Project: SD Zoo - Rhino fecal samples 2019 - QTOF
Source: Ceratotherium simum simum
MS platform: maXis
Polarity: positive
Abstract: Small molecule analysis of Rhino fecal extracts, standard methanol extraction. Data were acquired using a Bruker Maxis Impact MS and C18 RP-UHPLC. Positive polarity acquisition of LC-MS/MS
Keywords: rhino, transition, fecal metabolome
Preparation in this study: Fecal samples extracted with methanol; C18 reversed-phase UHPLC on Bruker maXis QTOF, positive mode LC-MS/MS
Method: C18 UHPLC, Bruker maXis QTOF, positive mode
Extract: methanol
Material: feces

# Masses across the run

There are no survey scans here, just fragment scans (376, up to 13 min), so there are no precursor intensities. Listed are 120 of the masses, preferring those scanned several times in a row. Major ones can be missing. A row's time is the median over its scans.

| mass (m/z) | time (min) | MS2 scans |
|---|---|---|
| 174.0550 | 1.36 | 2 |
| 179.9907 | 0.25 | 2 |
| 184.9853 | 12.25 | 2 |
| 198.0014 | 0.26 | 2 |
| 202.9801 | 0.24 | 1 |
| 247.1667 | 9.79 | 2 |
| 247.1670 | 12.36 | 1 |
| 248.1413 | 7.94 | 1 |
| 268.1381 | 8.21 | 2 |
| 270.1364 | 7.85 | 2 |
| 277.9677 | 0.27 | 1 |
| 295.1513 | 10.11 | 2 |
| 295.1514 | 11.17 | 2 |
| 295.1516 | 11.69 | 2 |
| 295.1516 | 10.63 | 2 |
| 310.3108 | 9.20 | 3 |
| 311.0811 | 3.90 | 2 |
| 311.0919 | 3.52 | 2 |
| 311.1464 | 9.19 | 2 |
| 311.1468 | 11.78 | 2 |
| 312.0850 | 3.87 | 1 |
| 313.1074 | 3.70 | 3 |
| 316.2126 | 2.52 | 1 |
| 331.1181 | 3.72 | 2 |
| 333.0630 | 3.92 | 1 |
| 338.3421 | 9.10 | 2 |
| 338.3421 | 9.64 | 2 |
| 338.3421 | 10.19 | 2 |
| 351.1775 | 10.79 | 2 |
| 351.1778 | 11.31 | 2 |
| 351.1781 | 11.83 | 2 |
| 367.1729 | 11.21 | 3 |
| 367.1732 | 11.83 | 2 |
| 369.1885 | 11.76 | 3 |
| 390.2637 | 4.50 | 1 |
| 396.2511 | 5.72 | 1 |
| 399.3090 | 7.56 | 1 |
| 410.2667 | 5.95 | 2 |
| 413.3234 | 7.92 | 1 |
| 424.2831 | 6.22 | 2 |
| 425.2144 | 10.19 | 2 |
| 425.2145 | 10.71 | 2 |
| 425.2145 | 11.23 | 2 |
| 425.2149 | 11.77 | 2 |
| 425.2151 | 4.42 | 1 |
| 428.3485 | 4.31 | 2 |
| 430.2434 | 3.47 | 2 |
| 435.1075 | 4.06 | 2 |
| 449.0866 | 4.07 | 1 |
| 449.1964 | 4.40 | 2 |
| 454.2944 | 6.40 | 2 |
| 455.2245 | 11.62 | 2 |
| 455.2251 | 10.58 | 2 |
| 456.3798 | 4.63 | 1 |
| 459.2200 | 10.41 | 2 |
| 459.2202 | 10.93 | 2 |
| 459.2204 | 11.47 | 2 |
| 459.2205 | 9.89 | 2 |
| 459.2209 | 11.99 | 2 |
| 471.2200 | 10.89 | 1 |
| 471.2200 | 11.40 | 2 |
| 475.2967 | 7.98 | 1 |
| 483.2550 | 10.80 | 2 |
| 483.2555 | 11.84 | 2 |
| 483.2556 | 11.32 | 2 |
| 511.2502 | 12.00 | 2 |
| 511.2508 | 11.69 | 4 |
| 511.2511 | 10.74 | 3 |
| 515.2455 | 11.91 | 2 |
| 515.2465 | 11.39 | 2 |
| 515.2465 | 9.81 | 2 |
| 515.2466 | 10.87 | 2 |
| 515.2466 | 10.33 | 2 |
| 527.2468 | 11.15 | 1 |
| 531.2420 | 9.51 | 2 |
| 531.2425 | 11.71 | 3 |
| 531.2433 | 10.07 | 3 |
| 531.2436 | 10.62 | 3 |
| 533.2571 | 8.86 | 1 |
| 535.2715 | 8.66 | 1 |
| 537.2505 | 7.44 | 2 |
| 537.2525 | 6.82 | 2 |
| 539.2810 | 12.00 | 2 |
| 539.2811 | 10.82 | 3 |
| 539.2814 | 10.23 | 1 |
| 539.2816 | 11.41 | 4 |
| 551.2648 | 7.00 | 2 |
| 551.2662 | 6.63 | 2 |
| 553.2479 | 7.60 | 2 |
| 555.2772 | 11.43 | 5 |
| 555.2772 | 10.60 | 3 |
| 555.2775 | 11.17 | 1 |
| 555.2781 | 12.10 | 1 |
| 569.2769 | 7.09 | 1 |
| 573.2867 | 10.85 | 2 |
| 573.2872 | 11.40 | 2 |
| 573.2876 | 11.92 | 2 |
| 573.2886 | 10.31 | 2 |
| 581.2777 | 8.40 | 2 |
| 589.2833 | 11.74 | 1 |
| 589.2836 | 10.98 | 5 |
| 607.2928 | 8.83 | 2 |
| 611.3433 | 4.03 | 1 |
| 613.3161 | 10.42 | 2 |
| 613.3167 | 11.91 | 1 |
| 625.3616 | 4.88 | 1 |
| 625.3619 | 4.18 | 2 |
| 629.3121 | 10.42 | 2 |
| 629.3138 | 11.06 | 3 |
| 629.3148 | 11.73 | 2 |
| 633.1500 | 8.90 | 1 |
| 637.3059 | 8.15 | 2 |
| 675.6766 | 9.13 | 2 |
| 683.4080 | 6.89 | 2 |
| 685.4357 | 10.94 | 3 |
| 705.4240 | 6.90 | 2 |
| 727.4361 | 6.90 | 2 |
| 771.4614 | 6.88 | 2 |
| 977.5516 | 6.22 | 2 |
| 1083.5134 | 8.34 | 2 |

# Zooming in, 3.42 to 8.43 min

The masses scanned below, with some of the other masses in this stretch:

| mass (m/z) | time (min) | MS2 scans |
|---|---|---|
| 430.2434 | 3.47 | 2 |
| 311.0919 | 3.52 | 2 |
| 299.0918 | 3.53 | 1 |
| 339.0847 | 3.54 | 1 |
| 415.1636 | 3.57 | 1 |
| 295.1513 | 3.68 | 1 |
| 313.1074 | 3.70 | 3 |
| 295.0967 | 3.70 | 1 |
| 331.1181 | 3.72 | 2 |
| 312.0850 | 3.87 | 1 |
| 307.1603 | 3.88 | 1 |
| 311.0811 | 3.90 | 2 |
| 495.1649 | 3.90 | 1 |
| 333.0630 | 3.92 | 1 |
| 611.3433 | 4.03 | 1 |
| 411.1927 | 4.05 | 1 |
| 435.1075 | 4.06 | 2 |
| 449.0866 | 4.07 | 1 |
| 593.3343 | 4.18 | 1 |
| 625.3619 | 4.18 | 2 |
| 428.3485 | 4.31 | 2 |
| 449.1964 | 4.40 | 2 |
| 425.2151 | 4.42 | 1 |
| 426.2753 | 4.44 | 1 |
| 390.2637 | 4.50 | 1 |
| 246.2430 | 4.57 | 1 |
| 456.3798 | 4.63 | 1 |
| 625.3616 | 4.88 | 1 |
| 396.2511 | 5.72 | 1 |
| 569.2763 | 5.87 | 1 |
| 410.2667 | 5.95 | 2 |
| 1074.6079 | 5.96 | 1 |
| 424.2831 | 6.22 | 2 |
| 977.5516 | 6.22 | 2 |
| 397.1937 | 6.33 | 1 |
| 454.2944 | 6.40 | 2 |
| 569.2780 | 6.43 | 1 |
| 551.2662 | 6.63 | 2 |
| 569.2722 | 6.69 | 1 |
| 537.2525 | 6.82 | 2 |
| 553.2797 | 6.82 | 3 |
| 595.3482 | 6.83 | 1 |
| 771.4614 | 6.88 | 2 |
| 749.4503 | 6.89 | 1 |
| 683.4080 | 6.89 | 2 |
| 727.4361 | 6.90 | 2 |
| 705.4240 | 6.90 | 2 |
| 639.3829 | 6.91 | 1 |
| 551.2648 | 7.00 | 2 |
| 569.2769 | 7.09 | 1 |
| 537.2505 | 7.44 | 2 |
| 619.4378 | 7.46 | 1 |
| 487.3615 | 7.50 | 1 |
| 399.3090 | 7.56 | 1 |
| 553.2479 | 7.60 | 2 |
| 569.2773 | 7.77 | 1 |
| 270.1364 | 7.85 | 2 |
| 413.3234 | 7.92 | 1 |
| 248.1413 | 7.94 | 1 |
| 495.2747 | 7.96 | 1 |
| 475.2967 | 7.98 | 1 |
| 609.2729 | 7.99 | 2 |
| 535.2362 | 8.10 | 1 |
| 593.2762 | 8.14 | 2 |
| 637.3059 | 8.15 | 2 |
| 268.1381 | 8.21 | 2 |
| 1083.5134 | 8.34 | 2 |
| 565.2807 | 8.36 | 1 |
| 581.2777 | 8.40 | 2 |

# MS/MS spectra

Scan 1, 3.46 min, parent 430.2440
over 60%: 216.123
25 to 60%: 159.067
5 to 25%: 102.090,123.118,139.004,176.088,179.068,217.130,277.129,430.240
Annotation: Likely COC(=O)CCC(=O)OCCN1C(C)(C)CC(OC(=O)CCC(=O)OC)CC1(C)C (C21H35NO8, [M+H]+).
Ranked candidates for C21H35NO8 [M+H]+: COC(=O)CCC(=O)OCCN1C(C)(C)CC(OC(=O)CCC(=O)OC)CC1(C)C, p=76% | something else, p=24%
Fragment ions: 102.090 C5H12NO+ | 123.118 C9H15+ | 216.123 C10H18NO4+ | 277.129 C12H21O7+ | 430.240 C21H36NO8+ precursor

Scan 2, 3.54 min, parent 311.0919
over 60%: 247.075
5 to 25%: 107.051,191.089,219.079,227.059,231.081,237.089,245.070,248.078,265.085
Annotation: Ion C18H15O5+, likely [M+H]+ of C18H14O5; structure open. A better scan would help confirm this.
Fragment ions: 219.079 C16H11O+ (loss of C2H4O4) | 231.081 C17H11O+ (loss of CH4O4) | 247.075 C17H11O2+ (loss of CH2O2 + H2O) | 265.085 C17H13O3+ (loss of CH2O2)

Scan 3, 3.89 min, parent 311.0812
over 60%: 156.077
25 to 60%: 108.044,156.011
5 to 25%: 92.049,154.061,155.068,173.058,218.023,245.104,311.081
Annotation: Likely Sulfadimethoxine, COc1cc(NS(=O)(=O)c2ccc(N)cc2)nc(OC)n1 (C12H14N4O4S, [M+H]+). Likely class: Benzene and substituted derivatives.
Ranked candidates for C12H14N4O4S [M+H]+: Sulfadimethoxine, COc1cc(NS(=O)(=O)c2ccc(N)cc2)nc(OC)n1, p=79% | sulphamoprine, COc1cc(OC)nc(NS(=O)(=O)c2ccc(N)cc2)n1, p=9% | Sulfadoxine, COc1ncnc(NS(=O)(=O)c2ccc(N)cc2)c1OC, p=5% | something else, p=7%
Fragment ions: 92.049 C6H6N+ (*c1ccc(N)cc1) | 108.044 C6H6NO+ | 154.061 C6H8N3O2+ (*Nc1cc(OC)nc(OC)n1) | 156.011 C6H6NO2S+ (*S(=O)(=O)c1ccc(N)cc1) | 156.077 C6H10N3O2+ (*Nc1cc(OC)nc(OC)n1) | 218.023 C6H8N3O4S+ (*S(=O)(=O)Nc1cc(OC)nc(OC)n1) | 245.104 C12H13N4O2+ (loss of H2O2S) | 311.081 C12H15N4O4S+ precursor

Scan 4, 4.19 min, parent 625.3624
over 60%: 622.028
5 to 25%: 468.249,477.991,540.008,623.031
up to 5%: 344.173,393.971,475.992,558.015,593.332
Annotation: Composition C34H49N4O7+; not identified further. A better scan would help confirm this. Some main peaks are unassigned, so the spectrum may be mixed.

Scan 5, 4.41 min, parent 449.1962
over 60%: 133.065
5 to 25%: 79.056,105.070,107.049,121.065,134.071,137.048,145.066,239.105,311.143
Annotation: Ion C27H29O6+, likely [M+H]+ of C27H28O6; structure open.
Fragment ions: 79.056 C6H7+ | 105.070 C8H9+ | 107.049 C7H7O+ | 133.065 C9H9O+ | 145.066 C10H9O+ | 239.105 C16H15O2+ | 311.143 C23H19O+

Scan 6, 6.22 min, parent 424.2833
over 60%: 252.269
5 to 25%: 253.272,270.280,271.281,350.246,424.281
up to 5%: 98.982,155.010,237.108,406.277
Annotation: Ion C20H43NO6P+, likely [M+H]+ of C20H42NO6P; structure open. Likely class: Glycerophospholipids.
Fragment ions: 155.010 C3H8O5P+ | 252.269 C17H34N+ | 270.280 C17H36NO+ | 350.246 C17H37NO4P+ (loss of C3H6O2) | 424.281 C20H43NO6P+ precursor

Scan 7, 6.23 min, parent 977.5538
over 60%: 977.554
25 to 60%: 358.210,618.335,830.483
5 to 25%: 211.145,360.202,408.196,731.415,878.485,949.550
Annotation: [M+H]+ of C51H76N8O9S; a weak lead is Cyclolinopeptide E, CCC(C)C1NC(=O)C(Cc2ccccc2)NC(=O)C(C(C)CC)NC(=O)C2CCCN2C(=O)C(Cc2ccccc2)NC(=O)C(C(C)C)NC(=O)C(C(C)CC)NC(=O)C(CC[S+](C)[O-])NC1=O or something close to it. Likely class: Carboxylic acids and derivatives. A better scan would help confirm this.
Fragment ions: 878.485 C46H68N7O8S+ (loss of C5H9NO) | 977.554 C51H77N8O9S+ precursor

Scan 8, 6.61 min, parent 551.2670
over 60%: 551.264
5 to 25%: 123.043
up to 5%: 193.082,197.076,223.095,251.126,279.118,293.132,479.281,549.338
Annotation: Ion formula probably C33H35N4O4+. This ion alone may not settle the call.
Fragment ions: 279.118 C22H15+ | 293.132 C23H17+ | 479.281 C31H35N4O+ (loss of C2O3) | 551.264 C33H35N4O4+ precursor

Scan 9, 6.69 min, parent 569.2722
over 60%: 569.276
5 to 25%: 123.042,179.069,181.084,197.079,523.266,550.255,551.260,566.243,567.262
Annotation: Mass differences fit H2O to 551.260, CH2O2 to 523.266.

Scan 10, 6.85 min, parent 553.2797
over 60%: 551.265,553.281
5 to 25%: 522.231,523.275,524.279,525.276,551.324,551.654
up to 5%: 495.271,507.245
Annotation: Ion formula probably C30H42NaO8+. A better scan would help confirm this.

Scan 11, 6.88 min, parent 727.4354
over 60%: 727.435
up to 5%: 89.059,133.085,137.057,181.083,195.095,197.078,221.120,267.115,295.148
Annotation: Fragments with one fitting formula: 89.059 C4H9O2+. Often a marker: 89.059 (polyethylene glycol unit); isomers are possible.

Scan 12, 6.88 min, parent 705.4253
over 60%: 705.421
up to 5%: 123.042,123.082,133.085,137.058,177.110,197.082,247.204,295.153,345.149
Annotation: Ion formula probably C32H65O16+. A better scan would help confirm this.

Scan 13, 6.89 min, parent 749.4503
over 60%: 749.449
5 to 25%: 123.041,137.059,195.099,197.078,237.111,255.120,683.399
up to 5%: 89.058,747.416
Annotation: Ion formula probably C34H69O17+. A better scan would help confirm this.

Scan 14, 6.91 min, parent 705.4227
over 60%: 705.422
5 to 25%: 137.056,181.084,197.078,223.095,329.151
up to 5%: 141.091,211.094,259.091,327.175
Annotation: Ion formula probably C32H65O16+. A better scan would help confirm this.

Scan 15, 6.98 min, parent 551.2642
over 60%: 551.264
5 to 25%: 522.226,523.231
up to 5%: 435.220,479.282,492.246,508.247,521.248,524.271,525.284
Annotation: Ion C33H35N4O4+, likely [M+H]+ of C33H34N4O4; structure open. Likely class: Tetrapyrroles and derivatives.
Ranked candidates for C33H34N4O4 [M+H]+: CCCC1=C(C)c2cc3nc(cc4[nH]c(cc5[nH]c6c(c1n2)C(=O)OC(=O)c6c5C)C(CC)C4C)C(C(C)=O)=C3C, p=20% | CCC1=C(C)C2=NC1=CC1=NC3=C(C(=O)OC(=O)C3=C1C)C1=NC(=CC3=NC(=C2)C(CC)=C3C)C(C)C1CCCO (in silico), p=5% | something else, p=75%
Fragment ions: 435.220 C28H27N4O+ | 479.282 C31H35N4O+ (loss of C2O3) | 523.231 C31H31N4O4+ (loss of C2H4) | 551.264 C33H35N4O4+ precursor

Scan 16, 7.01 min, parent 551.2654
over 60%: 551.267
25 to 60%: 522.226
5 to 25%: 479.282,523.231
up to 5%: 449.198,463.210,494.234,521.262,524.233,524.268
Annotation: Ion C33H35N4O4+, likely [M+H]+ of C33H34N4O4; structure open. Likely class: Tetrapyrroles and derivatives.
Ranked candidates for C33H34N4O4 [M+H]+: CCCC1=C(C)c2cc3nc(cc4[nH]c(cc5[nH]c6c(c1n2)C(=O)OC(=O)c6c5C)C(CC)C4C)C(C(C)=O)=C3C, p=20% | CCC1=C(C)C2=NC1=CC1=NC3=C(C(=O)OC(=O)C3=C1C)C1=NC(=CC3=NC(=C2)C(CC)=C3C)C(C)C1CCCO (in silico), p=5% | something else, p=75%
Fragment ions: 449.198 C28H25N4O2+ | 463.210 C29H27N4O2+ (loss of C4H8O2) | 479.282 C31H35N4O+ (loss of C2O3) | 494.234 C32H32NO4+ (loss of CH3N3) | 551.267 C33H35N4O4+ precursor

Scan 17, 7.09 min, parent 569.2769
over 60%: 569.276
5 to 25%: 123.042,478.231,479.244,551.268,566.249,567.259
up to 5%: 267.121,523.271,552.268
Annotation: Ion formula probably C33H37N4O5+. A better scan would help confirm this.
Fragment ions: 478.231 C27H32N3O5+ (loss of C6H5N) | 479.244 C30H31N4O2+ (loss of C3H6O3) | 523.271 C32H35N4O3+ (loss of CH2O2) | 551.268 C33H35N4O4+ (loss of H2O) | 569.276 C33H37N4O5+ precursor

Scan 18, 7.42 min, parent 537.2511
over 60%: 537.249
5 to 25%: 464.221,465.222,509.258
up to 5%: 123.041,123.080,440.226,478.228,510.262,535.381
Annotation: Ion C32H33N4O4+, likely [M+H]+ of C32H32N4O4; structure open. A better scan would help confirm this.
Ranked candidates for C32H32N4O4 [M+H]+: C=Cc1c(C)c2cc3nc(cc4[nH]c(cc5nc(cc1[nH]2)C(C)=C5CC)c(C)c4C(=O)O)C(CCC(=O)O)=C3C, p=8% | CCC1=C(C)C2=CC3=NC(=CC4=NC(=CC5=NC(=CC1=N2)C(C)=C5)C(C)=C4CCC(=O)O)C(CCC(=O)O)=C3C, p=4% | something else, p=88%
Fragment ions: 123.080 C8H11O+ | 464.221 C31H30NO3+ (loss of CH3N3O) | 509.258 C31H33N4O3+ (loss of CO) | 537.249 C32H33N4O4+ precursor

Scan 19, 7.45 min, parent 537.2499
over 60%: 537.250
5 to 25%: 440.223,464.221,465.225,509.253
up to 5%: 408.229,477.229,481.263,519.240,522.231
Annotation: Ion C32H33N4O4+, likely [M+H]+ of C32H32N4O4; structure open. Likely class: Tetrapyrroles and derivatives.
Ranked candidates for C32H32N4O4 [M+H]+: C=Cc1c(C)c2cc3nc(cc4[nH]c(cc5nc(cc1[nH]2)C(C)=C5CC)c(C)c4C(=O)O)C(CCC(=O)O)=C3C, p=10% | CCC1=C(C)C2=CC3=NC(=CC4=NC(=CC5=NC(=CC1=N2)C(C)=C5)C(C)=C4CCC(=O)O)C(CCC(=O)O)=C3C, p=6% | something else, p=84%
Fragment ions: 440.223 C29H30NO3+ (loss of C3H3N3O) | 464.221 C31H30NO3+ (loss of CH3N3O) | 477.229 C30H29N4O2+ (loss of C2H4O2) | 481.263 C30H33N4O2+ (loss of C2O2) | 509.253 C31H33N4O3+ (loss of CO) | 519.240 C32H31N4O3+ (loss of H2O) | 537.250 C32H33N4O4+ precursor

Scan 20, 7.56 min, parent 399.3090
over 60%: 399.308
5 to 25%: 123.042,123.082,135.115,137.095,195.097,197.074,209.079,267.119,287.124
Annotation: Fragments with one fitting formula: 123.082 C8H11O+.

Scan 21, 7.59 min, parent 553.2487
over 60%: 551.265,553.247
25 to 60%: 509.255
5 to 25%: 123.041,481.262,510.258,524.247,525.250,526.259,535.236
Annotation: Ion formula probably C32H33N4O5+. A better scan would help confirm this.

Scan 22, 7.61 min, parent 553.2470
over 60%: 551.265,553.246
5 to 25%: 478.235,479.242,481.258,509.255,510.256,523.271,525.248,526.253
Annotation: Ion formula probably C32H33N4O5+. A better scan would help confirm this.

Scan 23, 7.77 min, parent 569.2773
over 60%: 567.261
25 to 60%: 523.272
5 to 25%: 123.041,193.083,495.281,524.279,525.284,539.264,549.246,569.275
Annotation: Ion formula probably C33H37N4O5+.

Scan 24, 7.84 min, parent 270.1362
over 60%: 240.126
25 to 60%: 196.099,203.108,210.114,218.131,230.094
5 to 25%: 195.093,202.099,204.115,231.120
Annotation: Mass differences fit CH2O to 240.126, C2H4O2 to 210.114.

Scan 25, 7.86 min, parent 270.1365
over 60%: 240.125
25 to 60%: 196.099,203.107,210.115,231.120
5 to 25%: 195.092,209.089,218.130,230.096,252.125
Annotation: Mass differences fit H2O to 252.125, CH2O to 240.125, C2H4O2 to 210.115.

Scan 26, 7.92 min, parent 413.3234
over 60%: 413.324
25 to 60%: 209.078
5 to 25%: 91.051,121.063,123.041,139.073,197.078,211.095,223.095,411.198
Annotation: No annotation.

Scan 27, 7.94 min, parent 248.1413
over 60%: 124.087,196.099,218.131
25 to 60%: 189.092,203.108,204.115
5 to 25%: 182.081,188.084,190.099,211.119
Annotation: Reads as calcium adduct ion (CaC9H24N2O3+).

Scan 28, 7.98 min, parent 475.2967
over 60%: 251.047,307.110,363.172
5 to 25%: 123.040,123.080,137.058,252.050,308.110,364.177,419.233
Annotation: Ion C28H44O4P+, likely [M+H]+ of C28H43O4P; structure open. Likely class: Organic phosphoric acids and derivatives.
Fragment ions: 123.080 C8H11O+ | 251.047 C12H12O4P+ | 307.110 C16H20O4P+ | 363.172 C20H28O4P+ | 419.233 C24H36O4P+ (loss of C4H8)

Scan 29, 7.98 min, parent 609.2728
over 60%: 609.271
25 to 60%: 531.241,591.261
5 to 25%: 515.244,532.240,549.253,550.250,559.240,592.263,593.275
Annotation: Ion formula probably C35H37N4O6+. Likely class: Tetrapyrroles and derivatives.
Fragment ions: 531.241 C33H31N4O3+ (loss of C2H6O3) | 549.253 C33H33N4O4+ (loss of C2H4O2) | 591.261 C35H35N4O5+ (loss of H2O) | 609.271 C35H37N4O6+ precursor

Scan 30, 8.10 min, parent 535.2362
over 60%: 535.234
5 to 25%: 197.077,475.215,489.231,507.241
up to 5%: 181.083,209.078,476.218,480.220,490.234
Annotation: Mass differences fit CO to 507.241, CH2O2 to 489.231, C2H4O2 to 475.215.

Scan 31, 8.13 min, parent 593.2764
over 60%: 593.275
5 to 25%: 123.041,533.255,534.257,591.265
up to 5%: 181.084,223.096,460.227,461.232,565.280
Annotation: Ion formula probably C32H42NaO9+. A better scan would help confirm this.
Fragment ions: 565.280 C31H42NaO8+ (loss of CO) | 593.275 C32H42NaO9+ precursor

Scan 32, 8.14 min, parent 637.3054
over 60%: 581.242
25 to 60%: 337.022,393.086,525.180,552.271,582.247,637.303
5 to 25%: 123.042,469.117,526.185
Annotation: Mass differences fit C4H8 to 581.242. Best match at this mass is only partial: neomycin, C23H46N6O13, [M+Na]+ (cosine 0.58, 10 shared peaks).

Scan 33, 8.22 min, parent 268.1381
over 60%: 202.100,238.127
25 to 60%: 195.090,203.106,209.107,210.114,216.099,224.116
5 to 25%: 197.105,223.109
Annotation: Mass differences fit CH2O to 238.127.

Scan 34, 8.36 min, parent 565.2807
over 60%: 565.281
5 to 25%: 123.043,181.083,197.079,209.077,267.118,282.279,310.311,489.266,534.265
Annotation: Ion formula probably C34H37N4O4+. A better scan would help confirm this.
Ranked candidates for C34H36N4O4 [M+H]+: CCCCc1nc(C)n(-c2ccc3c(c2)C(O)CC3)c(=O)c1Cc1ccc(-c2ccccc2C(=NOC)NC=O)cc1, p=22% | C=Cc1c2[nH]c(c1C)C=C1NC(=C3c4[nH]c(c(C)c4C(=O)C3C(=O)OC)C=c3[nH]c(c(C=O)c3CC)=C2)C(CC)C1C, p=6% | something else, p=72%
Fragment ions: 489.266 C32H33N4O+ (loss of C2H4O3) | 565.281 C34H37N4O4+ precursor

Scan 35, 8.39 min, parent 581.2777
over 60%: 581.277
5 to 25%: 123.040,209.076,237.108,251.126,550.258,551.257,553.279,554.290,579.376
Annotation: No confident match or formula.

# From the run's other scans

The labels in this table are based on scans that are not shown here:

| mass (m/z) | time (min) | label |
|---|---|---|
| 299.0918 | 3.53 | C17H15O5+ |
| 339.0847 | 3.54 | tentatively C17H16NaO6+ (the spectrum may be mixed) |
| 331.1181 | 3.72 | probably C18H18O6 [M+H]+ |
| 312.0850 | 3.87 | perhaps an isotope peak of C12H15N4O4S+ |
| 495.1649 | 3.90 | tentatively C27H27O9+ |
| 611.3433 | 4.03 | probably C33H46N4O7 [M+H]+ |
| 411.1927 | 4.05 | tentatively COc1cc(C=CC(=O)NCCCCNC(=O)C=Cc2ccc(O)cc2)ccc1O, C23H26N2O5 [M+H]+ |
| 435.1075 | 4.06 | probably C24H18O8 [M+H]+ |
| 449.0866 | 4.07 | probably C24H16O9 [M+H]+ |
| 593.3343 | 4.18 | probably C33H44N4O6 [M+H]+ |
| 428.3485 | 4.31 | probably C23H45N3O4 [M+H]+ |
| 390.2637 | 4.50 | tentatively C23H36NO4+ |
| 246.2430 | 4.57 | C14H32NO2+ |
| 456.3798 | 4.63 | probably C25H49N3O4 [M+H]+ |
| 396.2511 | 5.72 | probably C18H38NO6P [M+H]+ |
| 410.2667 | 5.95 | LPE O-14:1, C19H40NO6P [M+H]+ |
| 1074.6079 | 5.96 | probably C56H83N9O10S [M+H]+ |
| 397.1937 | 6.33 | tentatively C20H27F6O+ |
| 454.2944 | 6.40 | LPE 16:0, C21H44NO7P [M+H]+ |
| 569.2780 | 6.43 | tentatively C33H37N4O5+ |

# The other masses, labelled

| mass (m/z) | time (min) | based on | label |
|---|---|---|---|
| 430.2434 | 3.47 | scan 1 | likely COC(=O)CCC(=O)OCCN1C(C)(C)CC(OC(=O)CCC(=O)OC)CC1(C)C, C21H35NO8 [M+H]+, usually a lab contaminant |
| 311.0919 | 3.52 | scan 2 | probably C18H14O5 [M+H]+ |
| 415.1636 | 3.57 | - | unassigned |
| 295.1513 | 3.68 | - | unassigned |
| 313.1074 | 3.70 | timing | probably [M+H-H2O]+ of the molecule that gives 331.1181 (C18H18O6) |
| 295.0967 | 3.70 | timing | probably [M+H-2H2O]+ of the molecule that gives 331.1181 (C18H18O6) |
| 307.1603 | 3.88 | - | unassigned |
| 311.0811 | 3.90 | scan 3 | likely Sulfadimethoxine, C12H14N4O4S [M+H]+, often an added standard |
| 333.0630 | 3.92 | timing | probably [M+Na]+ of the molecule that gives 311.0811 (likely Sulfadimethoxine), often an added standard |
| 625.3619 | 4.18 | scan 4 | probably C34H49N4O7+ (the spectrum may be mixed) |
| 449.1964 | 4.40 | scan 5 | probably C27H28O6 [M+H]+ |
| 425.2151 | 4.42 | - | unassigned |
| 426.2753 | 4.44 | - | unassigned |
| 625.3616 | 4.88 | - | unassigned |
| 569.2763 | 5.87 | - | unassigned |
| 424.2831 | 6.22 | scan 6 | probably C20H42NO6P [M+H]+ |
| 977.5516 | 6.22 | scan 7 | tentatively Cyclolinopeptide E or an isomer, C51H76N8O9S [M+H]+ |
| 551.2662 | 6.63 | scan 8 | tentatively C33H35N4O4+ |
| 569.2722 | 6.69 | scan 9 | unassigned |
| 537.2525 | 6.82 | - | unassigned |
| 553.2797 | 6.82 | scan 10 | tentatively C30H42NaO8+ |
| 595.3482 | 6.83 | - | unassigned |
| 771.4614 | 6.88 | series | likely a PEG-type polymer or detergent, in a series with steps of C2H4O |
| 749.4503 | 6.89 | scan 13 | tentatively C34H69O17+, in a PEG-type series, so probably a contaminant |
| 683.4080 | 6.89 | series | likely a PEG-type polymer or detergent, in a series with steps of C2H4O |
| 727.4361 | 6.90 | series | likely a PEG-type polymer or detergent, in a series with steps of C2H4O |
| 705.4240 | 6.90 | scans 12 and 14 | tentatively C32H65O16+, in a PEG-type series, so probably a contaminant |
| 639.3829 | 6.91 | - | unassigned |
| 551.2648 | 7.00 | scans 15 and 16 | probably C33H34N4O4 [M+H]+ |
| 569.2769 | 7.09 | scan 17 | tentatively C33H37N4O5+ |
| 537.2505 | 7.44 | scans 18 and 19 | probably C32H32N4O4 [M+H]+ |
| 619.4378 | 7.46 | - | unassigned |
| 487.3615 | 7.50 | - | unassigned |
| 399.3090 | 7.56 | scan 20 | unassigned |
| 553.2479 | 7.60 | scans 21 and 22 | tentatively C32H33N4O5+ |
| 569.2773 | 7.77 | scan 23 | tentatively C33H37N4O5+ |
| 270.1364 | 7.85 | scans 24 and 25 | unassigned |
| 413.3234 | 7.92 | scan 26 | unassigned |
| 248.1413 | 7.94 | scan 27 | probably a calcium adduct ion |
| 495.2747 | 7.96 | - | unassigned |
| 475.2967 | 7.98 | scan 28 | probably C28H43O4P [M+H]+ |
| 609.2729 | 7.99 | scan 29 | tentatively C35H37N4O6+ |
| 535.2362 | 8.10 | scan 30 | unassigned |
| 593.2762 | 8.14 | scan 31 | tentatively C32H42NaO9+ |
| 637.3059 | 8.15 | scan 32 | unassigned |
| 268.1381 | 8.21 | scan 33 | unassigned |
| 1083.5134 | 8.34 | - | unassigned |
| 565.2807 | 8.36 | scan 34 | tentatively C34H37N4O4+ |
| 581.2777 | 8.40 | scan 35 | unassigned |

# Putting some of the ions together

- At 3.72 min, 3 masses probably come from one molecule, C18H18O6: 331.1181 [M+H]+, 313.1074 [M+H-H2O]+ and 295.0967 [M+H-2H2O]+.
- At 3.90 min, 2 masses probably come from one molecule, likely Sulfadimethoxine (C12H14N4O4S), often an added standard: 311.0811 [M+H]+ and 333.0630 [M+Na]+.